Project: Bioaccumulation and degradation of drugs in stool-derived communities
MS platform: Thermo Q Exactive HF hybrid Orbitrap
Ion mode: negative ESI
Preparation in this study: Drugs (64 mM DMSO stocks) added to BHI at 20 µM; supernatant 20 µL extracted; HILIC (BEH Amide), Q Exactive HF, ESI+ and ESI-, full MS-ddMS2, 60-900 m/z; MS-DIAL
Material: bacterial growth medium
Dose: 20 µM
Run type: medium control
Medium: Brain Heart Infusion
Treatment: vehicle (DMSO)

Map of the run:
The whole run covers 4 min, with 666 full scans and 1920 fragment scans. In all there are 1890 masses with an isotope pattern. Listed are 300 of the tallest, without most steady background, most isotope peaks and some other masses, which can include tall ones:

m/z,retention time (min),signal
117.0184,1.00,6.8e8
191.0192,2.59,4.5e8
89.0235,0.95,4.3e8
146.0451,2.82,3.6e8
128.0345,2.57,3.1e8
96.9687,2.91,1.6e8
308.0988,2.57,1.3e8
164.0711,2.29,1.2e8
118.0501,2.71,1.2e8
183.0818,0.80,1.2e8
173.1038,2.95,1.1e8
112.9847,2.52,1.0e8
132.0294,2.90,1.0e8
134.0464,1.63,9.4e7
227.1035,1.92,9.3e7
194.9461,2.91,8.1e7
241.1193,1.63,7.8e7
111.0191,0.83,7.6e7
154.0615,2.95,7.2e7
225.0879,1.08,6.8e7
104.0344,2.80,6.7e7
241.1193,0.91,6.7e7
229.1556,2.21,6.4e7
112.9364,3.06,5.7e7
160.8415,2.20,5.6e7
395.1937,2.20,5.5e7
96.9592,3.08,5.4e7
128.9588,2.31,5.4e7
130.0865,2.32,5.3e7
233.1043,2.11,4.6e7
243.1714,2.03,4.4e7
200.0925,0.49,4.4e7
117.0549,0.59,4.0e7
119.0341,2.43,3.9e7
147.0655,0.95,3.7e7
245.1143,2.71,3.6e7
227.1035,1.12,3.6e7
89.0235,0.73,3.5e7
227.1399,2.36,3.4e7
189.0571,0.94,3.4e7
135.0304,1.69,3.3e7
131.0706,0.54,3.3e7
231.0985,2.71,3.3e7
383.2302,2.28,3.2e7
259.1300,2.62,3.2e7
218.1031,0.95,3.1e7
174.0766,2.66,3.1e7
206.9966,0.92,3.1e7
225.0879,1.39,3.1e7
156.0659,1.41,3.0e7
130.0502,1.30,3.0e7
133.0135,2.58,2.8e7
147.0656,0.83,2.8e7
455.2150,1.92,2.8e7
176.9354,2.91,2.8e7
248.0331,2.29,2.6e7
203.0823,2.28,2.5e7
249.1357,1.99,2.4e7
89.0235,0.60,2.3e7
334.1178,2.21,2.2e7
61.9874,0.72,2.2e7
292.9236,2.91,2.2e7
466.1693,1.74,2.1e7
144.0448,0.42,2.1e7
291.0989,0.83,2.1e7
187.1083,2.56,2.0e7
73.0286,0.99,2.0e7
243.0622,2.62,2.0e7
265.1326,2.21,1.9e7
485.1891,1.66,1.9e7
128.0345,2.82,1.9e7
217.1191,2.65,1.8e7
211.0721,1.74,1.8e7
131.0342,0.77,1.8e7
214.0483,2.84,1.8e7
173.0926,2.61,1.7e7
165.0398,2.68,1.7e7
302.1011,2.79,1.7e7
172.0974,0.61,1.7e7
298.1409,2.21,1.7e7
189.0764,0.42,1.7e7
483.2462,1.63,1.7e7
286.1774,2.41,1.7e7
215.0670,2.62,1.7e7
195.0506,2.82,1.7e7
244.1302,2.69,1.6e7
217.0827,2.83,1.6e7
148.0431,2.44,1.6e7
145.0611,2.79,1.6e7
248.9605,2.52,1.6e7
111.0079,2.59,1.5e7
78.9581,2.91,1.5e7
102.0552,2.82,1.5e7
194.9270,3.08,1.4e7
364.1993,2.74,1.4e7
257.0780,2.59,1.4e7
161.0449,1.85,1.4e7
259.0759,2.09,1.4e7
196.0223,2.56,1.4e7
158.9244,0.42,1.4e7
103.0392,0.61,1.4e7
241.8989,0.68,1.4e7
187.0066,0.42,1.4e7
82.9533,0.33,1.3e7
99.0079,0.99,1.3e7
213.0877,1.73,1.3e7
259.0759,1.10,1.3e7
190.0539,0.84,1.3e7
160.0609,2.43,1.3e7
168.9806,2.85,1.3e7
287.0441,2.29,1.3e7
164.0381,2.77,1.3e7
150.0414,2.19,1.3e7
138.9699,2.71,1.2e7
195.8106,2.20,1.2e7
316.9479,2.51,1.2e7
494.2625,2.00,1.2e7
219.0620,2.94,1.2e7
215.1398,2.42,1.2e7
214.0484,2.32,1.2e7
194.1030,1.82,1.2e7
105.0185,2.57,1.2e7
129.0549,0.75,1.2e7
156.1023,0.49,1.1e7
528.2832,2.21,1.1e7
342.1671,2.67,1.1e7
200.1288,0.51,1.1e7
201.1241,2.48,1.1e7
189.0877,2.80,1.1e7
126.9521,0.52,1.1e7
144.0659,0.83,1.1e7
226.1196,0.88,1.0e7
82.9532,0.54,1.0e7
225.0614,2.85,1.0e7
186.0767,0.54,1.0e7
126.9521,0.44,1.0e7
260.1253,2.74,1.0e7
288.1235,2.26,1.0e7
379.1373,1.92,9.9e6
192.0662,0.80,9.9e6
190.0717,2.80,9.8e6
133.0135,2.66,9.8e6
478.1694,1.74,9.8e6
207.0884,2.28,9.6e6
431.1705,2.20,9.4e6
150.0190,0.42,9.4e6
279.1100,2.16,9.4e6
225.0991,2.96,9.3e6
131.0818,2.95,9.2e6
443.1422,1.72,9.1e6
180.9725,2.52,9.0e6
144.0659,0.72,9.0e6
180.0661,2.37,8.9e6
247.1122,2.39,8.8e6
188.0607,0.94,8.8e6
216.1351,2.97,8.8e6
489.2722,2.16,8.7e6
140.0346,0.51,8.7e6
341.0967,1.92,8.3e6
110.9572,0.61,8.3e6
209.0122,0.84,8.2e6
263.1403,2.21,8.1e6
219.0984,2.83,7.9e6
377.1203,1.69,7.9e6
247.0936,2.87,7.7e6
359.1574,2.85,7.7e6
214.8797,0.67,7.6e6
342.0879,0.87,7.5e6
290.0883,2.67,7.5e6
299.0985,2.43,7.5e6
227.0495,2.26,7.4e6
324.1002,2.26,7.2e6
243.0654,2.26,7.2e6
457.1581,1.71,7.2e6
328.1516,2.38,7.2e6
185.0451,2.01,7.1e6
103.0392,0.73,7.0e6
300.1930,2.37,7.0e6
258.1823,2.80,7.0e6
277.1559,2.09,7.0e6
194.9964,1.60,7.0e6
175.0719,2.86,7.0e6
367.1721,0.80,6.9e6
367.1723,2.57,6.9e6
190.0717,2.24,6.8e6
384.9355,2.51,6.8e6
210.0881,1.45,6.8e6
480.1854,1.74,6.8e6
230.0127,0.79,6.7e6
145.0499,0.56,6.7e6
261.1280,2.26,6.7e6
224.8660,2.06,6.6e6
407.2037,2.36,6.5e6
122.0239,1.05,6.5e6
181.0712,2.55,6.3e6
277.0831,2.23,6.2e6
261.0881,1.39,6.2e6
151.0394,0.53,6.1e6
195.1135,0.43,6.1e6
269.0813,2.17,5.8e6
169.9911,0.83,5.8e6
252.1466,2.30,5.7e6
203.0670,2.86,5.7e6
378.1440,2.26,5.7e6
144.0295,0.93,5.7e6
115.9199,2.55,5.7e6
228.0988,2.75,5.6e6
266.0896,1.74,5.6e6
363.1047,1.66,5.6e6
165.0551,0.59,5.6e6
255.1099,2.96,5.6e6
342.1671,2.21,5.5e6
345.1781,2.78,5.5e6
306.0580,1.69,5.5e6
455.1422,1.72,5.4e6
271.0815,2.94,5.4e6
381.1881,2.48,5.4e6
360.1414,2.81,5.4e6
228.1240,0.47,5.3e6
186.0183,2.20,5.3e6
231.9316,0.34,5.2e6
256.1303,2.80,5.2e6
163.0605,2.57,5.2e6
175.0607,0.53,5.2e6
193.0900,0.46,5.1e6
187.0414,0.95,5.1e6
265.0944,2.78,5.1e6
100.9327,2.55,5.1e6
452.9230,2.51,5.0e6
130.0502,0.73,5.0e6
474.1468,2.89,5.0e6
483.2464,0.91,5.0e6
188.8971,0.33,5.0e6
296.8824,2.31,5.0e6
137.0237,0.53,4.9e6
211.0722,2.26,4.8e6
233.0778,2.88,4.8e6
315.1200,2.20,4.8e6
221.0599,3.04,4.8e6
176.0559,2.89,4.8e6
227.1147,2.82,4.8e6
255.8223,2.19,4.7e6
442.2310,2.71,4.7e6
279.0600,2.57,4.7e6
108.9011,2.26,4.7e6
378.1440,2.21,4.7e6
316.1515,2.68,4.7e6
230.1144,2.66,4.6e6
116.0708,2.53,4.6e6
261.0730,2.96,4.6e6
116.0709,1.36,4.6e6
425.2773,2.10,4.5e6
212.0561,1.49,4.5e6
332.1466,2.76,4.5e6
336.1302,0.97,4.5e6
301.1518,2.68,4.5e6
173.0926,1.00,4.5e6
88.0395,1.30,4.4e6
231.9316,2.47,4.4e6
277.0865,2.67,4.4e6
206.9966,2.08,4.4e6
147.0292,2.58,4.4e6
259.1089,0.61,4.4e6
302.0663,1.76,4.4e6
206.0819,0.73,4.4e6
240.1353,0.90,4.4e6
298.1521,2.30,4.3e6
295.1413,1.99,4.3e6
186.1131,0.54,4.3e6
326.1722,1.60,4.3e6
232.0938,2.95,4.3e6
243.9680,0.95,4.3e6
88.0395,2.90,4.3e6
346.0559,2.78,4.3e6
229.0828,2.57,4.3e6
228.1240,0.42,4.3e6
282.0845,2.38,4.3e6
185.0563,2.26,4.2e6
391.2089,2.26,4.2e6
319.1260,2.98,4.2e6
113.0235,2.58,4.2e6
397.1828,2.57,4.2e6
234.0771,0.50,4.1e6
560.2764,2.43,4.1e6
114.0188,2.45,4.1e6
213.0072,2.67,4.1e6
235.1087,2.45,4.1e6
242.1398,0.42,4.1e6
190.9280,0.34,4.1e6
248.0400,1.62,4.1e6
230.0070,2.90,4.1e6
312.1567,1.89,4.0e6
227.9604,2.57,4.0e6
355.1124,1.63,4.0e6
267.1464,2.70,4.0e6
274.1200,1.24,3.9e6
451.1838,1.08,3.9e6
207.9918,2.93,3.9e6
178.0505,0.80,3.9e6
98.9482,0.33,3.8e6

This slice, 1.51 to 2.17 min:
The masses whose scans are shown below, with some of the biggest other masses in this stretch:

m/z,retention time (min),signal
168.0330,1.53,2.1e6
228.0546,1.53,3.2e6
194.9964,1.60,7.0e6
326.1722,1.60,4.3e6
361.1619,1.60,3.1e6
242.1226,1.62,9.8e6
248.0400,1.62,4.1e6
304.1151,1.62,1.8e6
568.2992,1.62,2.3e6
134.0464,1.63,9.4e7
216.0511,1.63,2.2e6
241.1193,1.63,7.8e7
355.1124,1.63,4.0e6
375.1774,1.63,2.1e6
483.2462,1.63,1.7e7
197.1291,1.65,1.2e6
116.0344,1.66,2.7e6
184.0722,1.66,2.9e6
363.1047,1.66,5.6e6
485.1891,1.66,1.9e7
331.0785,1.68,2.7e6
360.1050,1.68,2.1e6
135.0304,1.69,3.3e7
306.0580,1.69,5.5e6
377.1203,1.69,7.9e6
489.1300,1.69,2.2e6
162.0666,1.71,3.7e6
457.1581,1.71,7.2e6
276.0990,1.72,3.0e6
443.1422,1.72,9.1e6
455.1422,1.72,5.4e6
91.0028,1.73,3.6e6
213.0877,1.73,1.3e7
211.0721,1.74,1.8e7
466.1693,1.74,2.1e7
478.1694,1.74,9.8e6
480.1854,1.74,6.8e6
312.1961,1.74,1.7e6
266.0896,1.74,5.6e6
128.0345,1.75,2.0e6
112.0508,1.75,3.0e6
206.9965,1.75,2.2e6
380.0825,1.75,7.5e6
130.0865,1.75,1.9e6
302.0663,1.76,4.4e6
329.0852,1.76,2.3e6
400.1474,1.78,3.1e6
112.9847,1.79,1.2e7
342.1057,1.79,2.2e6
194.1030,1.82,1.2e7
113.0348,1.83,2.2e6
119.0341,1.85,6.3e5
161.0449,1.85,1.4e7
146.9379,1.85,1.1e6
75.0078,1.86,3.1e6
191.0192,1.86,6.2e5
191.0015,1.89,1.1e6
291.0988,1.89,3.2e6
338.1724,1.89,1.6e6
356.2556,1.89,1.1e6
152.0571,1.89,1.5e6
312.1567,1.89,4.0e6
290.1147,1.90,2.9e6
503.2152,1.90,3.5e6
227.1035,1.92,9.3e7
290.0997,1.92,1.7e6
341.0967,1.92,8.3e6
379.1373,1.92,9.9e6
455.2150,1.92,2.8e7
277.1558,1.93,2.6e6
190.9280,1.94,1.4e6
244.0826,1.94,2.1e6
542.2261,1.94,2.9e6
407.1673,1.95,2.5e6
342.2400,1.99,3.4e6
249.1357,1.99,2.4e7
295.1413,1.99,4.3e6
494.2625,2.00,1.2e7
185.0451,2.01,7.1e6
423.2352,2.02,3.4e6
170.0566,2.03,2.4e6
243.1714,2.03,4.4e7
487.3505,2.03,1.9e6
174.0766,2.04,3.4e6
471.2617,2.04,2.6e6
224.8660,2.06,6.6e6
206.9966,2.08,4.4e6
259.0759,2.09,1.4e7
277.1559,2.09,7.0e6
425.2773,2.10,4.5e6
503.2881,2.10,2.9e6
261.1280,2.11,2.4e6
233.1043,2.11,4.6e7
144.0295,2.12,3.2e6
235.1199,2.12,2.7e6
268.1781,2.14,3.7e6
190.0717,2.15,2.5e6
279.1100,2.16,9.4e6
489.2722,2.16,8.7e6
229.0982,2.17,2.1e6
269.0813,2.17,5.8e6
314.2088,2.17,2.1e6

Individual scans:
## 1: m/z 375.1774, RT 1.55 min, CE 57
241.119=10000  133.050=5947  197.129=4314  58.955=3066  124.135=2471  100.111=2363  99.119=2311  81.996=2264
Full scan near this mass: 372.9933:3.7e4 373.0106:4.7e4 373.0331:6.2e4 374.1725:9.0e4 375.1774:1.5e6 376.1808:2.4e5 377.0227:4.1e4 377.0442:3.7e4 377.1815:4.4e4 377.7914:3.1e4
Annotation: Small ions: 100.111 C6H14N-. Candidate ion formulas, none certain: C16H27N2O8-, score 0.25.

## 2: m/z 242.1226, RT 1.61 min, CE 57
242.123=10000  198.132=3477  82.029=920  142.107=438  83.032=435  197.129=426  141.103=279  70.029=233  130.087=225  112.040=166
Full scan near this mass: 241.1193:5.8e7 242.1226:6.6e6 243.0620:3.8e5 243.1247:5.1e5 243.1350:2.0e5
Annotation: Precursor loses CO2 to 198.132. Composition C11H17N2O4-; not identified further. What was isolated is the M+1 isotope of that ion.

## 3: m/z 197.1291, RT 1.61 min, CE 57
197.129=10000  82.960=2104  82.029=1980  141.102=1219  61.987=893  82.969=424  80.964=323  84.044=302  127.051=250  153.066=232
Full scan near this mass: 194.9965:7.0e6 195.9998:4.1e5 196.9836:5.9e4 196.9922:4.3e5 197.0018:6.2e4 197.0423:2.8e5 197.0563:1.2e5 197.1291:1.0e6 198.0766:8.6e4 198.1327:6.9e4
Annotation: Fragments: 141.102 C7H13N2O-, 84.044 C4H6NO-, 82.029 C4H4NO-. Composition C10H17N2O2-; not identified further. Estimated probability 0.99. Class: Carboxylic acids and derivatives.

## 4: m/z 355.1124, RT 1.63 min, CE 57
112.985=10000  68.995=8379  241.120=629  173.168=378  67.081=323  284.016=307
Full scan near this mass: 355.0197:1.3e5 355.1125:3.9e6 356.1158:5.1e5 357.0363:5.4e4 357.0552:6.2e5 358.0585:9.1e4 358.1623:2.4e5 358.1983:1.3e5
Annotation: Ion C13H18F3N2O6-, likely [M+CF3COO]- of C11H18N2O4; structure open. Another ion of the same compound would help confirm this. Estimated probability 0.80.

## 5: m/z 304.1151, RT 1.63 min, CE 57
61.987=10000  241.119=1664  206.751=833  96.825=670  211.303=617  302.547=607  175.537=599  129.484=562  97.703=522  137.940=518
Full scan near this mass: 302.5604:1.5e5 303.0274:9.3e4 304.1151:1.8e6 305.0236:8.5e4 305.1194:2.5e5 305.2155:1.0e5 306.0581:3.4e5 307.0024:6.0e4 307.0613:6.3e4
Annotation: Elutes with scan 4, and the two masses fit one molecule, C11H18N2O4, as [M+CF3COO]- there and [M+NO3]- here. That would make the ion C11H18N3O7-.

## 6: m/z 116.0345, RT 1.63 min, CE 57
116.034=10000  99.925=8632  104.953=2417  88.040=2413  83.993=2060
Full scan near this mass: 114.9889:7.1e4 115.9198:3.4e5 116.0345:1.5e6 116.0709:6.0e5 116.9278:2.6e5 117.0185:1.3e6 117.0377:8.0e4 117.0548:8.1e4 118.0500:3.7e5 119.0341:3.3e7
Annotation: Precursor loses CO to 88.040. Composition C4H6NO3-; not identified further. This scan alone may not settle the call.

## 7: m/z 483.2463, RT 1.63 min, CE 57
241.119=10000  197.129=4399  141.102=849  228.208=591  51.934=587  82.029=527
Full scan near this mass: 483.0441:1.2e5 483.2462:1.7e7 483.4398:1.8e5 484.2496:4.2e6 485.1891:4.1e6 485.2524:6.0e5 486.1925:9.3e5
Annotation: Appears at about the same time as scan 4, and the two masses fit one molecule, C11H18N2O4, as [M+CF3COO]- there and [2M-H]- here. The ion is then C22H35N4O8-.

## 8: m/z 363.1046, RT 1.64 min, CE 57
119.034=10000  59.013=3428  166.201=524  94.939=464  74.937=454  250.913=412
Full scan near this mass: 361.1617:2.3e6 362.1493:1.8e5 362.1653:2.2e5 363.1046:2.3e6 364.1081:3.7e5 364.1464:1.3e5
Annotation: Small ions: 59.013 C2H3O2-. Candidate ion formulas, none certain: C13H19N2O10-, score 0.35; C18H19O8-, score 0.12.

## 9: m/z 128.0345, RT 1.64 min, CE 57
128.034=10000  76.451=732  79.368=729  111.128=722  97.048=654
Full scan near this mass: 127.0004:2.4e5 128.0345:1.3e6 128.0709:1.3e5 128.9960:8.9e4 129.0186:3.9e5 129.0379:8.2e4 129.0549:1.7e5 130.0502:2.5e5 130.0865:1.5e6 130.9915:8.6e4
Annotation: Tentative composition C5H6NO3-. This scan alone may not settle the call.

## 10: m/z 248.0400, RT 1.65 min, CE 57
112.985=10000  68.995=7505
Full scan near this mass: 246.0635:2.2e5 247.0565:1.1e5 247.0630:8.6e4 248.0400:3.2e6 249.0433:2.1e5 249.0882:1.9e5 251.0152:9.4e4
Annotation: [M+CF3COO]- of C5H5N5, probably Adenine, Nc1nc[nH]c2ncnc1-2. Another ion of the same compound would help confirm this. Estimated probability 0.88.

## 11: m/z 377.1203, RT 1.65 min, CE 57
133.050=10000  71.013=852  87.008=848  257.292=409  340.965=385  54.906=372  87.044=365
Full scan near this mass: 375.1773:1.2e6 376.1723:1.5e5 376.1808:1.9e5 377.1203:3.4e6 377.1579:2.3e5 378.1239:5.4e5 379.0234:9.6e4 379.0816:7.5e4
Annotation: Small ions: 87.008 C3H3O3-, 71.013 C3H3O2-. Candidate ion formulas, none certain: C19H21O8-, score 0.15; C23H18FO4-, score 0.11.

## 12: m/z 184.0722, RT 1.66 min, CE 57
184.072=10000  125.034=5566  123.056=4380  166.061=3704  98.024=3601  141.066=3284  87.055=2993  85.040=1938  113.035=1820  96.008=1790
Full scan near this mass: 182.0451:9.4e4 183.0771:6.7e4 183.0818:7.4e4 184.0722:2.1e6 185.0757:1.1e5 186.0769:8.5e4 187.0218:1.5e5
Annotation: Precursor loses H2O to 166.061, HNCO to 141.066. Tentatively 2-(5-methyl-3,6-dioxopiperazin-2-yl)acetamide, CC1NC(=O)C(CC(N)=O)NC1=O or a related isomer (C7H11N3O3, [M-H]-). Estimated probability 0.68. Class: Carboxylic acids and derivatives.

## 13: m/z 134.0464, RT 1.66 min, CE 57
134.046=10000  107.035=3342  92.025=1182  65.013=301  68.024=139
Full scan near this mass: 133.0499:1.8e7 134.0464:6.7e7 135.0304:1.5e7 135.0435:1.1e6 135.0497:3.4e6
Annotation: Comes out with scan 10, and together they fit one molecule, C5H5N5, as [M+CF3COO]- there and [M-H]- here. Precursor loses HCN to 107.035. [M-H]- of C5H5N5; best candidate, uncertain: Adenine, Nc1nc[nH]c2ncnc1-2. This scan alone may not settle the call. Estimated probability 0.61.
Candidates for C5H5N5 [M-H]-, with the chance of each: Adenine, Nc1nc[nH]c2ncnc1-2 0.61; other 0.39

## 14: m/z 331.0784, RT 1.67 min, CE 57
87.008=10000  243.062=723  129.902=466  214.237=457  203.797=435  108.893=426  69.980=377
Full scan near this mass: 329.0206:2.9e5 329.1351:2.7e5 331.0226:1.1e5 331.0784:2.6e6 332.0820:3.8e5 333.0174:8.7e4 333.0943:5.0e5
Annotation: Small ions: 87.008 C3H3O3-. Candidate ion formulas, none certain: C10H20O10P-, score 0.38; C12H15N2O9-, score 0.30; C17H15O7-, score 0.14.

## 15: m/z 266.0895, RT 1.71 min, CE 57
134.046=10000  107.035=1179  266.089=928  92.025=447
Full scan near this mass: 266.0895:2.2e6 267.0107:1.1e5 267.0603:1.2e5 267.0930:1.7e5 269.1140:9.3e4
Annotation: Precursor loses C5H8O4 to 134.046. [M-H]- of C10H13N5O4, probably Adenosine, Nc1ncnc2c1ncn2C1OC(CO)C(O)C1O. Estimated probability 0.78.
Candidates for C10H13N5O4 [M-H]-, with the chance of each: Adenosine, Nc1ncnc2c1ncn2C1OC(CO)C(O)C1O 0.78; other 0.22

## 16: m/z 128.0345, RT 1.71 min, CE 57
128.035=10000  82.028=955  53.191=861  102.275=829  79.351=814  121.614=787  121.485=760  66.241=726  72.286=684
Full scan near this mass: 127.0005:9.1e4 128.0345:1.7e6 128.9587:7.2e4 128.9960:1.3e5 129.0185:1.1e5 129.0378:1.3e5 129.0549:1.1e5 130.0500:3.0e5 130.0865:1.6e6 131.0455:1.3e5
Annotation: Precursor loses CH2O2 to 82.028. Composition C5H6NO3-; not identified further. This scan alone may not settle the call.

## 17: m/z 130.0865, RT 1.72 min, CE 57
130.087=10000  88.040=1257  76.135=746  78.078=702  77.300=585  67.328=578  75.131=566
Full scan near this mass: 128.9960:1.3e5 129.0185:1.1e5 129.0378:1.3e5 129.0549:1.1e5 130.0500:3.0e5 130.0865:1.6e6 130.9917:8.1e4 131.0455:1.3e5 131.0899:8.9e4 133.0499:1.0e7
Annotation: Precursor loses C3H6 to 88.040. Composition C6H12NO2-; not identified further. This scan alone may not settle the call.

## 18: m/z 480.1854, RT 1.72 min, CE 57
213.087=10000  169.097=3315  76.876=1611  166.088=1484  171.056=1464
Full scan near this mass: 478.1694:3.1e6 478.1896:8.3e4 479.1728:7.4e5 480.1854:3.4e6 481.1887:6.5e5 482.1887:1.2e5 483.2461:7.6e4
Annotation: Candidate ion formulas, none certain: C16H35NO13P-, score 0.14.

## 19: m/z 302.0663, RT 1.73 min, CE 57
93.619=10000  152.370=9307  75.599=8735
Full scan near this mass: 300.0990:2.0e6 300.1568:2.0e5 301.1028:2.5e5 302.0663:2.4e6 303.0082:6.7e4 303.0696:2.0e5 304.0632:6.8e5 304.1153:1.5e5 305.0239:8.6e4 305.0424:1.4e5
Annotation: Appears at about the same time as scan 15, and together they fit one molecule, C10H13N5O4, as [M-H]- there and [M+Cl]- here. The ion is then C10H13ClN5O4-.

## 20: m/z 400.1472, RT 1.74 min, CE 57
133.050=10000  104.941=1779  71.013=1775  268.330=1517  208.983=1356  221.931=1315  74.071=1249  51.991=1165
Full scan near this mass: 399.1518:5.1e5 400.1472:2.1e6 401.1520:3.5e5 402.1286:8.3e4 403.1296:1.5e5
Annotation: Small ions: 74.071 C2H8N3-, 71.013 C3H3O2-.

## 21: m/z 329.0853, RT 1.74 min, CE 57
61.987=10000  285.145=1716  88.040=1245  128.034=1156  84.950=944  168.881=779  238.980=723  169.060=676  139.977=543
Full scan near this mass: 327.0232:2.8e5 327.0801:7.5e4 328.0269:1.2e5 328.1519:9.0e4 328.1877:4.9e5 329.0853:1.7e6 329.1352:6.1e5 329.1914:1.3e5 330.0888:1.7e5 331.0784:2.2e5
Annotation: Appears at about the same time as scan 15, and together they fit one molecule, C10H13N5O4, as [M-H]- there and [M+NO3]- here. Going by this scan only: Small ions: 88.040 C3H6NO2-. Candidate ion formulas, none certain: C8H18N4O8P-, score 0.09; C13H12F3N4O3-, score 0.09.

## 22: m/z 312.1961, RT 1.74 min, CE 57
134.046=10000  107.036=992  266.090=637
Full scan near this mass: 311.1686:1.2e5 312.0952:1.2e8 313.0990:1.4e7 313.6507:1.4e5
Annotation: Candidate ion formulas, none certain: C12H30N3O4S-, score 0.29. The spectrum may be mixed.

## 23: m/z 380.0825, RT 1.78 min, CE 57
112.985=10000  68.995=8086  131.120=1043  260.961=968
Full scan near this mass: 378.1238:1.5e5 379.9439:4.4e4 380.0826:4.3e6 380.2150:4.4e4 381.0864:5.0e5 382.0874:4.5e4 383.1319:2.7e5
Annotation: Elutes with scan 15, and the two masses fit one molecule, C10H13N5O4, as [M-H]- there and [M+CF3COO]- here. [M+CF3COO]- of C10H13N5O4, probably Adenosine, Nc1ncnc2c1ncn2C1OC(CO)C(O)C1O. Another ion of the same compound would help confirm this. Estimated probability 0.73.

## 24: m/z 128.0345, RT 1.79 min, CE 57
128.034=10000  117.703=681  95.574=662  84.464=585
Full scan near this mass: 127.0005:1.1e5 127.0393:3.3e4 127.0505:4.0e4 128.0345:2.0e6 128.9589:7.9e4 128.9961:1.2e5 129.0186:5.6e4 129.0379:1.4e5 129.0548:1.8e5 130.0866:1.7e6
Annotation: Tentative composition C5H6NO3-. This scan alone may not settle the call.

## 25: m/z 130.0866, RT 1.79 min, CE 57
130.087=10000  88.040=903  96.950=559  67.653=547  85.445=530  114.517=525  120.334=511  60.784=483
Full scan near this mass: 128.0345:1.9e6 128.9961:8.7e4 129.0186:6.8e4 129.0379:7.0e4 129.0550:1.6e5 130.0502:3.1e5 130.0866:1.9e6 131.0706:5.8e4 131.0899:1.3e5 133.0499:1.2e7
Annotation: Precursor loses C3H6 to 88.040. Tentative composition C6H12NO2-. This scan alone may not settle the call.

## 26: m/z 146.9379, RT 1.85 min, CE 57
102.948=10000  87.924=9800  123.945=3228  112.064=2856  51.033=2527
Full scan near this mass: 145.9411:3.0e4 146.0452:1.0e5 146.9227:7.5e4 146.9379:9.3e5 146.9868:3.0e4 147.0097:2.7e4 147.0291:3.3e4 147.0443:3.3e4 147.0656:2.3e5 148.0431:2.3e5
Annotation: Probably not a sample metabolite as such: iron adduct ion, FeC2H3O4-. Estimated probability 0.96.

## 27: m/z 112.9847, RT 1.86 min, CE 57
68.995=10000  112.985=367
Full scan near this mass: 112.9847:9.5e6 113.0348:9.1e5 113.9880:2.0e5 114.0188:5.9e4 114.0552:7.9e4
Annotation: Precursor loses CO2 to 68.995. [M-H]- of C2HF3O2, probably Trifluoroacetic acid, O=C(O)C(F)(F)F. Estimated probability 0.77. Class: Carboxylic acids and derivatives. This scan alone may not settle the call.
Candidates for C2HF3O2 [M-H]-, with the chance of each: Trifluoroacetic acid, O=C(O)C(F)(F)F 0.77; other 0.23

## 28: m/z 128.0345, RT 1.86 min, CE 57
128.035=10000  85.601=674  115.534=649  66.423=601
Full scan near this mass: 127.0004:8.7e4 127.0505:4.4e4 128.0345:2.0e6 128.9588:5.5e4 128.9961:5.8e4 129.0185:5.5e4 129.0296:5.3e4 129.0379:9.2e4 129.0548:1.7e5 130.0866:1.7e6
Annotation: Composition C5H6NO3-; not identified further. This scan alone may not settle the call.

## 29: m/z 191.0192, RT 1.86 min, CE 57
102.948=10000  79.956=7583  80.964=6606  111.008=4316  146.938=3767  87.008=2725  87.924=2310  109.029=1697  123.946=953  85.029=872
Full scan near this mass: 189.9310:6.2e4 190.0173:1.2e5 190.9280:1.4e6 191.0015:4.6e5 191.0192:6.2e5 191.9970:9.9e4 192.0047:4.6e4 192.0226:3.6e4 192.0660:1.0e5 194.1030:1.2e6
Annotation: Composition C6H7O7-; not identified further. Much of the strong signal is not assigned to this ion. The spectrum may be mixed.

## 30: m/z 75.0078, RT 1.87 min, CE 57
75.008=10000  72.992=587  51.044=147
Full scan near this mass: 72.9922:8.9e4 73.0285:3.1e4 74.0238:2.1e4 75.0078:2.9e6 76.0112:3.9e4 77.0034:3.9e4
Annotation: Composition C2H3O3-; not identified further. This scan alone may not settle the call.

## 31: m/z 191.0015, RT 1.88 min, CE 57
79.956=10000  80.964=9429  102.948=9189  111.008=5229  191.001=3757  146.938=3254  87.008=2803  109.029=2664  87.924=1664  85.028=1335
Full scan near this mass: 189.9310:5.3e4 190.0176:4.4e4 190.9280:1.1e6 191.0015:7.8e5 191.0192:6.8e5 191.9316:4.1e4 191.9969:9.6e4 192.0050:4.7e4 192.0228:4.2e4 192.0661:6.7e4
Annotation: Tentative composition C6H7O5S-. Estimated probability 0.80. The spectrum may be mixed.

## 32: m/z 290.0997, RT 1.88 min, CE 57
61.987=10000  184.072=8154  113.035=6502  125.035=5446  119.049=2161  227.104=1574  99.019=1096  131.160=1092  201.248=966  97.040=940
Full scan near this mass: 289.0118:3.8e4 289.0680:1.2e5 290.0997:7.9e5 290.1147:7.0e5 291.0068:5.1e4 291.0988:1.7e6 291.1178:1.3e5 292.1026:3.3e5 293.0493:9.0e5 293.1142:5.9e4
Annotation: Small ions: 97.040 C4H5N2O-. Candidate ion formulas, none certain: C10H16N3O7-, score 0.33.

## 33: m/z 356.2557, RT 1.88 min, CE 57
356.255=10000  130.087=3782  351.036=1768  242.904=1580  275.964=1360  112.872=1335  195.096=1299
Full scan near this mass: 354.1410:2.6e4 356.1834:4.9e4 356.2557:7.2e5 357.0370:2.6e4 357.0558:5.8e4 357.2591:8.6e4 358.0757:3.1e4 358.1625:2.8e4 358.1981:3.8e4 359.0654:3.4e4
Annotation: Composition C18H34N3O4-; not identified further. This scan alone may not settle the call.

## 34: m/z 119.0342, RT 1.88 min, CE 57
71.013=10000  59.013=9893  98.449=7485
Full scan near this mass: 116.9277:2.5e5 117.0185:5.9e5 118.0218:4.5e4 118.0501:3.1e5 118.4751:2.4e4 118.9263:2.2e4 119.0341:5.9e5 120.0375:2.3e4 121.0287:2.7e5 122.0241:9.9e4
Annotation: Precursor loses C2H4O2 to 59.013. Composition C4H7O4-; not identified further. Estimated probability 0.92.

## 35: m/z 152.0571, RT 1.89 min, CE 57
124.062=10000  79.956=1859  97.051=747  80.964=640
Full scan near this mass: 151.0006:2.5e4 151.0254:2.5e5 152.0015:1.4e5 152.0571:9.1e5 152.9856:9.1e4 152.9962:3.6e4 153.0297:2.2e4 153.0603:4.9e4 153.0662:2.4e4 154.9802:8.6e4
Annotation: Precursor loses CO to 124.062. Tentative composition C5H6N5O-. Estimated probability 0.60.

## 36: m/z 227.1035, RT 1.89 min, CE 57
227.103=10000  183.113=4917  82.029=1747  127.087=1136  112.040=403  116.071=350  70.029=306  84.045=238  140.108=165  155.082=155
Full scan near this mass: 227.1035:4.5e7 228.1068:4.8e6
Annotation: Precursor loses CO2 to 183.113. [M-H]- of C10H16N2O4; probably Pyroglutamylvaline, CC(C)C(NC(=O)C1CCC(=O)N1)C(=O)O or a near isomer. Estimated probability 0.85.

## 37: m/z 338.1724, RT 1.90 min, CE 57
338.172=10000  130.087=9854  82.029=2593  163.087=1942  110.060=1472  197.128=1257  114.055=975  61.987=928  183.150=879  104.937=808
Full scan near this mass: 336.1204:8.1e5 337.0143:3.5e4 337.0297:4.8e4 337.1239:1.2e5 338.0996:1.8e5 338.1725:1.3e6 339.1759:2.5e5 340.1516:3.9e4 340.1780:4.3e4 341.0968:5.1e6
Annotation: Ion C16H24N3O5-, likely [M-H]- of C16H25N3O5; structure open. Estimated probability 0.88.
Candidates for C16H25N3O5 [M-H]-, with the chance of each: CCC(C)C(NC(=O)C1CCCN1C(=O)C1CCC(=O)N1)C(=O)O (in silico) 0.08; CC(C)CC(NC(=O)C1CCCN1C(=O)C1CCC(=O)N1)C(=O)O (in silico) 0.04; other 0.88

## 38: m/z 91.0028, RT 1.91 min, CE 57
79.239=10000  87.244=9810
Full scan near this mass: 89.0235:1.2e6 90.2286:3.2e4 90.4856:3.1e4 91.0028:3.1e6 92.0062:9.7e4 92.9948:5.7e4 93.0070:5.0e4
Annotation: Reads as inorganic or metal-containing ion. This scan alone may not settle the call. Estimated probability 0.76.

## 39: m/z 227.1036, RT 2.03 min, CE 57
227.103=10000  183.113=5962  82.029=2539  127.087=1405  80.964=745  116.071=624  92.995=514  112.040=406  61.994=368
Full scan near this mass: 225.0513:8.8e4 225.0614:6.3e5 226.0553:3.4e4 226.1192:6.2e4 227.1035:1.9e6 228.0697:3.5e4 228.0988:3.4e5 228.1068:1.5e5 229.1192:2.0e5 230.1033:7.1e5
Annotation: Precursor loses CO2 to 183.113. [M-H]- of C10H16N2O4; probably Pyroglutamylvaline, CC(C)C(NC(=O)C1CCC(=O)N1)C(=O)O or a near isomer. Estimated probability 0.84. Class: Carboxylic acids and derivatives.

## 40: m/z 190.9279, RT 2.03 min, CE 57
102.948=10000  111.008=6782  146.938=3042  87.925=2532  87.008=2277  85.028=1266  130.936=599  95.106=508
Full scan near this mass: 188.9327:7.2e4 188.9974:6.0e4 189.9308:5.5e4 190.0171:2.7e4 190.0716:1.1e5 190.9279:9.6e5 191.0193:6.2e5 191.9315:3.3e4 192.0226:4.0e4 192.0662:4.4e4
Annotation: Reads as inorganic or metal-containing ion. Estimated probability 0.80.

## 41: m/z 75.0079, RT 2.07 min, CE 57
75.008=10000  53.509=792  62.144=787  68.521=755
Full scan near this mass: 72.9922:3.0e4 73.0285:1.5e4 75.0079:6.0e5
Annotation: Composition C2H3O3-; not identified further. This scan alone may not settle the call.

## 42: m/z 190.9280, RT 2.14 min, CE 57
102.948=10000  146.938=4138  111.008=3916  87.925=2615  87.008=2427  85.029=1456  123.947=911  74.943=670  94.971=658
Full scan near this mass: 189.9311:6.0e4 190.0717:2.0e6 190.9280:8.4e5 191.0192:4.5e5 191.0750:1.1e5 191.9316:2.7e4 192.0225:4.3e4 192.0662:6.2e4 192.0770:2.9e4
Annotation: Reads as inorganic or metal-containing ion. Estimated probability 0.80.

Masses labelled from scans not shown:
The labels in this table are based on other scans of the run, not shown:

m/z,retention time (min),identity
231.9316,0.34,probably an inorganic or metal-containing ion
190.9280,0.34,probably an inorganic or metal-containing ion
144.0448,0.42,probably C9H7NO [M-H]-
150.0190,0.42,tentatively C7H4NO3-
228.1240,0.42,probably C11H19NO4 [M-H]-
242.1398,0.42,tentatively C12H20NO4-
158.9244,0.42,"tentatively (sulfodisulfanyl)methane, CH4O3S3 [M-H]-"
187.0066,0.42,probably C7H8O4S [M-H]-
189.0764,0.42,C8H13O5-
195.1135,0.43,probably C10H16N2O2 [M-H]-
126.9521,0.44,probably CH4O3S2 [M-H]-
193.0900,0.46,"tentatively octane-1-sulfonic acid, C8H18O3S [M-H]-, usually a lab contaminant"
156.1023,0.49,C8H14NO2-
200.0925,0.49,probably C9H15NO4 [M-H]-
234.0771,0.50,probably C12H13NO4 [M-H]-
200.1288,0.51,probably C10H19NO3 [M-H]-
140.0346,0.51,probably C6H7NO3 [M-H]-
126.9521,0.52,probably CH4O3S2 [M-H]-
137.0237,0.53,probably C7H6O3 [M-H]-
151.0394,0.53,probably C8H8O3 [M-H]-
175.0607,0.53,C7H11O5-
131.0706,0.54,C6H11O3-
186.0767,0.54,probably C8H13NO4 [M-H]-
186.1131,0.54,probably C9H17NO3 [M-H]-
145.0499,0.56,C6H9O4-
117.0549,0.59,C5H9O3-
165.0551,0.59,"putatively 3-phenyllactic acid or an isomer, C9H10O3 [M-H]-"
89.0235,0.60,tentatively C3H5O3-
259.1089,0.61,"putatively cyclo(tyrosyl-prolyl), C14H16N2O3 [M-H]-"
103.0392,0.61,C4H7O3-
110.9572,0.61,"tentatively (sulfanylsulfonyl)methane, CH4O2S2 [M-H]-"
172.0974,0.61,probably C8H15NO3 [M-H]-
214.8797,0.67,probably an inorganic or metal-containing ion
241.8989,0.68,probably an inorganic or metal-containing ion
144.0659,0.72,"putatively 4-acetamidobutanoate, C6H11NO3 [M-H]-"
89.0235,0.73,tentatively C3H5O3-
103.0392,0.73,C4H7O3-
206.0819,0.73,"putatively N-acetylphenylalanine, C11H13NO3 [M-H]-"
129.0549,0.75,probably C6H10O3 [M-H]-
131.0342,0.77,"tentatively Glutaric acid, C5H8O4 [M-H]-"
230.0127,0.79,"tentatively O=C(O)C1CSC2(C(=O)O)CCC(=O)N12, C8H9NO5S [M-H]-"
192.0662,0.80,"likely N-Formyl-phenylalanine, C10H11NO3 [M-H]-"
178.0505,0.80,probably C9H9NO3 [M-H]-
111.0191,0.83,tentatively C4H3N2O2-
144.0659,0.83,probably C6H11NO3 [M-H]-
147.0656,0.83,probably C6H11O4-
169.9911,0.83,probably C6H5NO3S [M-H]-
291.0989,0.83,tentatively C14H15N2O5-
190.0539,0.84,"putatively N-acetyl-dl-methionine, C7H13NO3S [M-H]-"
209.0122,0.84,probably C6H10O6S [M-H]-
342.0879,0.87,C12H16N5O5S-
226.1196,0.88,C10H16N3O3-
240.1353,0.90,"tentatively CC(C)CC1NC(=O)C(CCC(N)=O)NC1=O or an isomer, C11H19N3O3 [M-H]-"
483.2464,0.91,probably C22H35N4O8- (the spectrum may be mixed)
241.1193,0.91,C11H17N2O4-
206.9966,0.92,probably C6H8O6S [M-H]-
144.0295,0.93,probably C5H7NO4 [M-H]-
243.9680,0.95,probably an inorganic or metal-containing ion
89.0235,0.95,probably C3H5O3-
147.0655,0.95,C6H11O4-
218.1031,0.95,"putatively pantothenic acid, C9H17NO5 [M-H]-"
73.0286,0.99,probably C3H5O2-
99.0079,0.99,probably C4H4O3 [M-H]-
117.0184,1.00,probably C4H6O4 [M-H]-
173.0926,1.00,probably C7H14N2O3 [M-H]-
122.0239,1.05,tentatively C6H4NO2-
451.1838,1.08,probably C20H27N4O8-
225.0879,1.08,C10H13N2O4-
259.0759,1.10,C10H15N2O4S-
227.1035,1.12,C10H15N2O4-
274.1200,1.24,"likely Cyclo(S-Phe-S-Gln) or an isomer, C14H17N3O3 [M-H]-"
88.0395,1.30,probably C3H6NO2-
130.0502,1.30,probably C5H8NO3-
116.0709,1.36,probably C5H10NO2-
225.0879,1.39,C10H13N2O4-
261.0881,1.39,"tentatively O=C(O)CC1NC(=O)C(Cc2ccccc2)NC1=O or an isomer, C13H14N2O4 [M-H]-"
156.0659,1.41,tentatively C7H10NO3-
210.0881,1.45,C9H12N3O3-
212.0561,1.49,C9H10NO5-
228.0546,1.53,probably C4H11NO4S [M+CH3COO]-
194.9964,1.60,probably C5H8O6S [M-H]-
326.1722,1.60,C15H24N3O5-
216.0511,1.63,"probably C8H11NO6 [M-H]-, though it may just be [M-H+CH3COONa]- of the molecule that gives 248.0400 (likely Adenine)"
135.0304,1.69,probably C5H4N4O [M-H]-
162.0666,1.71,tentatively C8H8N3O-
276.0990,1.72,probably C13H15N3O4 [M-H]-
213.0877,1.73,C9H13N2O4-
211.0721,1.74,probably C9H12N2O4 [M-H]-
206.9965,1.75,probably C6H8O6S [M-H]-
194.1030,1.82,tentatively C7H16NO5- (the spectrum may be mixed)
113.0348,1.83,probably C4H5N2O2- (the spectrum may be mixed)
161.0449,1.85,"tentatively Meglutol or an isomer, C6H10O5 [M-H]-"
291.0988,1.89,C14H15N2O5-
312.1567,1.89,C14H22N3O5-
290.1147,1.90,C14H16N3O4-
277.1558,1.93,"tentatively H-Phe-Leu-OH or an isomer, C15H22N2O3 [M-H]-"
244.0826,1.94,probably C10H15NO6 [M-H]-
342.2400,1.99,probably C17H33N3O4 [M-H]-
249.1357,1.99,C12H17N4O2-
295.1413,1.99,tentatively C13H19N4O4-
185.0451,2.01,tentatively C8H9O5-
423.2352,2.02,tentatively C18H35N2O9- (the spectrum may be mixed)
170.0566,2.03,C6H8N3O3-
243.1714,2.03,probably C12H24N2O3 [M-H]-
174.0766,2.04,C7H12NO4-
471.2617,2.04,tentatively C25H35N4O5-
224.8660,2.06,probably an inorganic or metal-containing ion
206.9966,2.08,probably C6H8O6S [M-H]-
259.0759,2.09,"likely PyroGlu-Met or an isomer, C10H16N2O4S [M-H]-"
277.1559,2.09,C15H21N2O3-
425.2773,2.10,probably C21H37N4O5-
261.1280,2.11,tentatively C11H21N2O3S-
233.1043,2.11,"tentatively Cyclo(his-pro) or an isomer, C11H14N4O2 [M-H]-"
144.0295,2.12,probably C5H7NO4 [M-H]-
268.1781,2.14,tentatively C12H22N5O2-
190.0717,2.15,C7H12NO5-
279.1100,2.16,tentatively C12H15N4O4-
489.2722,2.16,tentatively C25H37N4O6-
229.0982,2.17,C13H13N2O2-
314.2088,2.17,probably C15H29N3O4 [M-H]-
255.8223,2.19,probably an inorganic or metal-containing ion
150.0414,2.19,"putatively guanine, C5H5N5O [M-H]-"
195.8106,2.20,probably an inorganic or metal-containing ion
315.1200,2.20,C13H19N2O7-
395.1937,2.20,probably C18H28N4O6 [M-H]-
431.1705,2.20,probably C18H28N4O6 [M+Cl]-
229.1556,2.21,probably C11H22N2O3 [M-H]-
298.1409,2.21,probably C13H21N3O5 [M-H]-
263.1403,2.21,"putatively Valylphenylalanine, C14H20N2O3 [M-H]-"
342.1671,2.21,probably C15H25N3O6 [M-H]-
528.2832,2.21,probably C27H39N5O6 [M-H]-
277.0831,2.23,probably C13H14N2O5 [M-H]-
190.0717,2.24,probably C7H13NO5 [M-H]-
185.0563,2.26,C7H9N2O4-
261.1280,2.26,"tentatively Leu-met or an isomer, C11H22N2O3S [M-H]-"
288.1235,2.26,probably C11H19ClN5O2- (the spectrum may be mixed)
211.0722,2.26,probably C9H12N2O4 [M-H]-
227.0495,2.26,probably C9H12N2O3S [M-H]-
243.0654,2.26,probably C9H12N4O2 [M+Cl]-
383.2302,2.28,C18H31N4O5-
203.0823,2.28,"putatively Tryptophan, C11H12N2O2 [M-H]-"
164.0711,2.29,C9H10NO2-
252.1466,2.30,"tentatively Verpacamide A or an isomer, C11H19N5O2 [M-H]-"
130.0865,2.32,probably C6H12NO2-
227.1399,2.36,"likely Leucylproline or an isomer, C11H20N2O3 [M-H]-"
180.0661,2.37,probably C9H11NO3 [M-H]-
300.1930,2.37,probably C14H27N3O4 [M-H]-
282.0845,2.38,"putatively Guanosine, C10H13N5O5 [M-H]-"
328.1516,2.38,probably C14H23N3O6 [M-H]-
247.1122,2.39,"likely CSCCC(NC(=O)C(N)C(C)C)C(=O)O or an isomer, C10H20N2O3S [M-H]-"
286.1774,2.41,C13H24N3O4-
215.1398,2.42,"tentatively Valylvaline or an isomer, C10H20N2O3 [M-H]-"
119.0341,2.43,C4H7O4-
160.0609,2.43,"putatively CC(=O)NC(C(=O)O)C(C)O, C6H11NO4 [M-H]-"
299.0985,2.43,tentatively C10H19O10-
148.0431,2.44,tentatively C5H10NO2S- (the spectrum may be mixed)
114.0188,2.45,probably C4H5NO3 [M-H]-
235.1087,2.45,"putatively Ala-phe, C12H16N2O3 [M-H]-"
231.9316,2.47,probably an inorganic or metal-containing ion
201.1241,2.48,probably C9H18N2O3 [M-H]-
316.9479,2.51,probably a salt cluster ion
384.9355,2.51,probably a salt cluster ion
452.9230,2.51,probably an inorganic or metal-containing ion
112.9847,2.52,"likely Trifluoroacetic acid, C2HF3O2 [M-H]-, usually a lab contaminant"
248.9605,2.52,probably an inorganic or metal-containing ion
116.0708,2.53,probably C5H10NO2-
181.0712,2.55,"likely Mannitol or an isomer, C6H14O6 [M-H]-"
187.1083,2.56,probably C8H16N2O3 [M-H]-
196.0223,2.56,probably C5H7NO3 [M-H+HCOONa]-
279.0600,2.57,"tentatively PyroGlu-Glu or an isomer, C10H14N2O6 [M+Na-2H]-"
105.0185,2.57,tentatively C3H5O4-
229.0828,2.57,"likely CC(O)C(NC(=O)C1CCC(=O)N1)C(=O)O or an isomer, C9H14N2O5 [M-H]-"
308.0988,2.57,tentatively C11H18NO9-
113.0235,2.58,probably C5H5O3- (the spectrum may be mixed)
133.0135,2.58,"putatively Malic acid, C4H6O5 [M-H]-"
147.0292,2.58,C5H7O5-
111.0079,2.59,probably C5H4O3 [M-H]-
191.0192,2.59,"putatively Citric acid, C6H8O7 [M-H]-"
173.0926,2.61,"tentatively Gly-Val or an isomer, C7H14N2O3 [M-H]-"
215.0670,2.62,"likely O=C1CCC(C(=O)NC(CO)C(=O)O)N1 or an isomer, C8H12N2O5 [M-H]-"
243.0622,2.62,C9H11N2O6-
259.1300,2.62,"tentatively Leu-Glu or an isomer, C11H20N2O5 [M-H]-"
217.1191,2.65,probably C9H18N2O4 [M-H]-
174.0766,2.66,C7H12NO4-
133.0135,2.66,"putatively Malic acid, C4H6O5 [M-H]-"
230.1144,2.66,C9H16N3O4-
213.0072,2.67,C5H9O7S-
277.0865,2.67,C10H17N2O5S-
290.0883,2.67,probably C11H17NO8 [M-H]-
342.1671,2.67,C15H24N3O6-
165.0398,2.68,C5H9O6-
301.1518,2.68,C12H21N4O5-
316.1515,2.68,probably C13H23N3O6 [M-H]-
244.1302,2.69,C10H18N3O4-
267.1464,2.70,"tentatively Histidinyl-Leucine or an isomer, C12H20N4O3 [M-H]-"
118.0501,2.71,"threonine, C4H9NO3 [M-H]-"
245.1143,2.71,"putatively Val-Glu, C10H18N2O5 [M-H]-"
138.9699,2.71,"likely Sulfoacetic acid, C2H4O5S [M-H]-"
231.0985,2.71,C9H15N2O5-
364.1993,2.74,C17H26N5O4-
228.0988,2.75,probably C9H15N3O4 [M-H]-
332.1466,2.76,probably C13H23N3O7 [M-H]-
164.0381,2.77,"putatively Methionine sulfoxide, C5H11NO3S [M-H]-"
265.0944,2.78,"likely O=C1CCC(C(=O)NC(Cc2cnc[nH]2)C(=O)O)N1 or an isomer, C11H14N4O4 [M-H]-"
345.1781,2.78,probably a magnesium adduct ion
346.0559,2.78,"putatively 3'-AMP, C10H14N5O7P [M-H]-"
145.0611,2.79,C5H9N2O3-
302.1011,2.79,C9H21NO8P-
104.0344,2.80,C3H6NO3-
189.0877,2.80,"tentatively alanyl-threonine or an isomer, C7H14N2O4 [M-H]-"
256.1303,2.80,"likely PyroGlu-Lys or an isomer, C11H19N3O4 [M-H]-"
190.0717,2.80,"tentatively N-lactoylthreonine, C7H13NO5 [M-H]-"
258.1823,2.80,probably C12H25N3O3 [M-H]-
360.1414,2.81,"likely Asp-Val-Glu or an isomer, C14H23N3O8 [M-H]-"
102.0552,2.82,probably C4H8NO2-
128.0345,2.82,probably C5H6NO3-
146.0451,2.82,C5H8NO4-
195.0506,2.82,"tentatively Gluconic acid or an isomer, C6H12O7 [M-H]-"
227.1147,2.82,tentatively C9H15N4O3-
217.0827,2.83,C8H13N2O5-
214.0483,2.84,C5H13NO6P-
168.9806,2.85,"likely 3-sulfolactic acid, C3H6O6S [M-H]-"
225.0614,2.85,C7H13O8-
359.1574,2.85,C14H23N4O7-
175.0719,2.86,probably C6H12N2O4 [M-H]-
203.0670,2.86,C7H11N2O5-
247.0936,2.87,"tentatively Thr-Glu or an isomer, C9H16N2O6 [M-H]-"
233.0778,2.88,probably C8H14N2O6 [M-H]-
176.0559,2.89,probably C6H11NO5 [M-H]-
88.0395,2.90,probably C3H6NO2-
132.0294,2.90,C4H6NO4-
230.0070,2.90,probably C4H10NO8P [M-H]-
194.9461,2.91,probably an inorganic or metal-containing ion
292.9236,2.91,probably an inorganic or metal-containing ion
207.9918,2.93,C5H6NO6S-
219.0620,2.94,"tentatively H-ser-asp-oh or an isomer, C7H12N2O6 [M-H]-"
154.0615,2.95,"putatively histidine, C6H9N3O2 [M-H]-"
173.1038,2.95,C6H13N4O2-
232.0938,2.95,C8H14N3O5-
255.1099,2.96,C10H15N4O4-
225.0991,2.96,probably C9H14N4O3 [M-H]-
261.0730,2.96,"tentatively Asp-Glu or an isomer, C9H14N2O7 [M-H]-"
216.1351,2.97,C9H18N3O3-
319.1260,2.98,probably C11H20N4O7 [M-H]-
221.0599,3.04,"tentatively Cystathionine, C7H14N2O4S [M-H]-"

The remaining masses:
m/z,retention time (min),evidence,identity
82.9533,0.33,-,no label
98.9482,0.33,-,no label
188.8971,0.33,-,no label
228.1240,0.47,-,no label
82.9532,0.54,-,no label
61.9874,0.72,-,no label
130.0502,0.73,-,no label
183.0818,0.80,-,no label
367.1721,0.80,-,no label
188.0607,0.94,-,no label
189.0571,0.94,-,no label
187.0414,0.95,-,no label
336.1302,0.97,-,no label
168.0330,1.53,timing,probably [M-H]- of the molecule that gives 228.0546 (C4H11NO4S)
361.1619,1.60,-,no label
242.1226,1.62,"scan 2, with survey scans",probably an isotope peak of 241.1193
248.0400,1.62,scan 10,"likely Adenine, C5H5N5 [M+CF3COO]-"
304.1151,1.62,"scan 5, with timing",probably [M+NO3]- of the molecule that gives 355.1124 (C11H18N2O4)
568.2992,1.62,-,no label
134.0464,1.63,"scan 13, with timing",probably [M-H]- of the molecule that gives 248.0400 (likely Adenine)
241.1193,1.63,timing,probably [M-H]- of the molecule that gives 355.1124 (C11H18N2O4)
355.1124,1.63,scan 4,probably C11H18N2O4 [M+CF3COO]-
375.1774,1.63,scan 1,no label
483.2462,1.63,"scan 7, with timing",probably [2M-H]- of the molecule that gives 355.1124 (C11H18N2O4)
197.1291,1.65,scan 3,C10H17N2O2-
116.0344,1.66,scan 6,probably C4H6NO3-
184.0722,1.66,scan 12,"tentatively 2-(5-methyl-3,6-dioxopiperazin-2-yl)acetamide or an isomer, C7H11N3O3 [M-H]-"
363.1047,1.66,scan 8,no label
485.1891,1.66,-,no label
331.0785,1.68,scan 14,no label
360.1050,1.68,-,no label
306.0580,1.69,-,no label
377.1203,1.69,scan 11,no label
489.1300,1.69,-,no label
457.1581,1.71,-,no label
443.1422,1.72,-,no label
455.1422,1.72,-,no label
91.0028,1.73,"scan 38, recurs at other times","probably an inorganic or metal-containing ion (perhaps background, or a peak's tail)"
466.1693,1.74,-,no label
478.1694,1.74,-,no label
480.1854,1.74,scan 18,no label
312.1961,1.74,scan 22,no label
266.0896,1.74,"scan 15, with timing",probably [M-H]- of the molecule that gives 380.0825 (likely Adenosine)
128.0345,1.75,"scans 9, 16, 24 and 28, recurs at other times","tentatively C5H6NO3- (perhaps background, or a peak's tail)"
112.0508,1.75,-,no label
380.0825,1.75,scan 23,"likely Adenosine, C10H13N5O4 [M+CF3COO]-"
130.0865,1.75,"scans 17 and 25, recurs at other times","probably C6H12NO2- (perhaps background, or a peak's tail)"
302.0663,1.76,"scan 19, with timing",probably [M+Cl]- of the molecule that gives 380.0825 (likely Adenosine)
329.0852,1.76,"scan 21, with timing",probably [M+NO3]- of the molecule that gives 380.0825 (likely Adenosine)
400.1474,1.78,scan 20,no label
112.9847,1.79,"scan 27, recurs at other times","likely Trifluoroacetic acid, C2HF3O2 [M-H]-, usually a lab contaminant (perhaps background, or a peak's tail)"
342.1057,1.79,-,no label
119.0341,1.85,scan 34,C4H7O4-
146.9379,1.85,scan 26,probably an iron adduct ion
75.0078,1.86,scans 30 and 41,probably C2H3O3-
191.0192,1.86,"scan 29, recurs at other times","probably C6H7O7- (the spectrum may be mixed) (perhaps background, or a peak's tail)"
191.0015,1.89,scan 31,tentatively C6H7O5S- (the spectrum may be mixed)
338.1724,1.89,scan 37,probably C16H25N3O5 [M-H]-
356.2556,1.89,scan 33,probably C18H34N3O4-
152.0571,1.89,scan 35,tentatively C5H6N5O-
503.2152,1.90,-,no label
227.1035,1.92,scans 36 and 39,"likely Pyroglutamylvaline or an isomer, C10H16N2O4 [M-H]-"
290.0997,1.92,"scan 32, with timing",probably [M+NO3]- of the molecule that gives 227.1035 (likely Pyroglutamylvaline or an isomer)
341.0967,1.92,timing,probably [M+CF3COO]- of the molecule that gives 227.1035 (likely Pyroglutamylvaline or an isomer)
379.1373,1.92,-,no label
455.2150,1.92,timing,probably [2M-H]- of the molecule that gives 227.1035 (likely Pyroglutamylvaline or an isomer)
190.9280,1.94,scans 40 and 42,probably an inorganic or metal-containing ion
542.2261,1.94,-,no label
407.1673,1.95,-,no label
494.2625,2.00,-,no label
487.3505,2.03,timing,probably [2M-H]- of the molecule that gives 243.1714 (C12H24N2O3)
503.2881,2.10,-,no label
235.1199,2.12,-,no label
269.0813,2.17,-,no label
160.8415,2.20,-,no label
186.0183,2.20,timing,probably [M+Cl]- of the molecule that gives 150.0414 (putatively guanine)
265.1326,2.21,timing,probably [M+Cl]- of the molecule that gives 229.1556 (C11H22N2O3)
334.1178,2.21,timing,probably [M+Cl]- of the molecule that gives 298.1409 (C13H21N3O5)
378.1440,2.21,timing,probably [M+Cl]- of the molecule that gives 342.1671 (C15H25N3O6)
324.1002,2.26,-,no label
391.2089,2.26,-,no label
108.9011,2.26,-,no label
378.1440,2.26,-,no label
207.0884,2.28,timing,probably [M-H]- of the molecule that gives 243.0654 (C9H12N4O2)
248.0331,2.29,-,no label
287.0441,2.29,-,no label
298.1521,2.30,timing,probably [M+HCOO]- of the molecule that gives 252.1466 (tentatively Verpacamide A or an isomer)
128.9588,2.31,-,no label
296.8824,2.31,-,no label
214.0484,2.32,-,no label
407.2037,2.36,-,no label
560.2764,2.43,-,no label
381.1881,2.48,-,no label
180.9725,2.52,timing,"probably [M-H+HCOONa]- of the molecule that gives 112.9847 (likely Trifluoroacetic acid), usually a lab contaminant"
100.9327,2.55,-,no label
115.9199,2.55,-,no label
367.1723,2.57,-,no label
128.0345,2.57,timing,probably [M-H]- of the molecule that gives 196.0223 (C5H7NO3)
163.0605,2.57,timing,probably [M-H-H2O]- of the molecule that gives 181.0712 (likely Mannitol or an isomer)
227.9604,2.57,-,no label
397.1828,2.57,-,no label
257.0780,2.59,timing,probably [M-H]- of the molecule that gives 279.0600 (tentatively PyroGlu-Glu or an isomer)
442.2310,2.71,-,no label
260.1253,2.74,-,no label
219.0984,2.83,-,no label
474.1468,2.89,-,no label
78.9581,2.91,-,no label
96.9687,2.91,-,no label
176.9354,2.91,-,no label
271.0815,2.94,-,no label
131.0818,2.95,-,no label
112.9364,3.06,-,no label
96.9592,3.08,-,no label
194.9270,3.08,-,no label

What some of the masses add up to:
- At 1.53 min, 2 masses probably come from one molecule, C4H11NO4S: 228.0546 [M+CH3COO]- and 168.0330 [M-H]-.
- At 1.62 min, 2 masses probably come from one molecule, likely Adenine (C5H5N5): 248.0400 [M+CF3COO]- and 134.0464 [M-H]-.
- At 1.63 min, 4 masses probably come from one molecule, C11H18N2O4: 355.1124 [M+CF3COO]-, 241.1193 [M-H]-, 304.1151 [M+NO3]- and 483.2462 [2M-H]-.
- At 1.75 min, 4 masses probably come from one molecule, likely Adenosine (C10H13N5O4): 380.0825 [M+CF3COO]-, 266.0896 [M-H]-, 302.0663 [M+Cl]- and 329.0852 [M+NO3]-.
- At 1.92 min, 4 masses probably come from one molecule, likely Pyroglutamylvaline or an isomer (C10H16N2O4): 227.1035 [M-H]-, 290.0997 [M+NO3]-, 341.0967 [M+CF3COO]- and 455.2150 [2M-H]-.
- At 2.03 min, 2 masses probably come from one molecule, C12H24N2O3: 243.1714 [M-H]- and 487.3505 [2M-H]-.
- At 2.19 min, 2 masses probably come from one molecule, putatively guanine (C5H5N5O): 150.0414 [M-H]- and 186.0183 [M+Cl]-.
- At 2.21 min, 2 masses probably come from one molecule, C11H22N2O3: 229.1556 [M-H]- and 265.1326 [M+Cl]-.
- At 2.21 min, 2 masses probably come from one molecule, C13H21N3O5: 298.1409 [M-H]- and 334.1178 [M+Cl]-.
- At 2.21 min, 2 masses probably come from one molecule, C15H25N3O6: 342.1671 [M-H]- and 378.1440 [M+Cl]-.
- At 2.26 min, 2 masses probably come from one molecule, C9H12N4O2: 243.0654 [M+Cl]- and 207.0884 [M-H]-.
- At 2.30 min, 2 masses probably come from one molecule, tentatively Verpacamide A or an isomer (C11H19N5O2): 252.1466 [M-H]- and 298.1521 [M+HCOO]-.
- At 2.52 min, 2 masses probably come from one molecule, likely Trifluoroacetic acid (C2HF3O2), usually a lab contaminant: 112.9847 [M-H]- and 180.9725 [M-H+HCOONa]-.
- At 2.55 min, 2 masses probably come from one molecule, likely Mannitol or an isomer (C6H14O6): 181.0712 [M-H]- and 163.0605 [M-H-H2O]-.
- At 2.56 min, 2 masses probably come from one molecule, C5H7NO3: 196.0223 [M-H+HCOONa]- and 128.0345 [M-H]-.
- At 2.57 min, 2 masses probably come from one molecule, tentatively PyroGlu-Glu or an isomer (C10H14N2O6): 279.0600 [M+Na-2H]- and 257.0780 [M-H]-.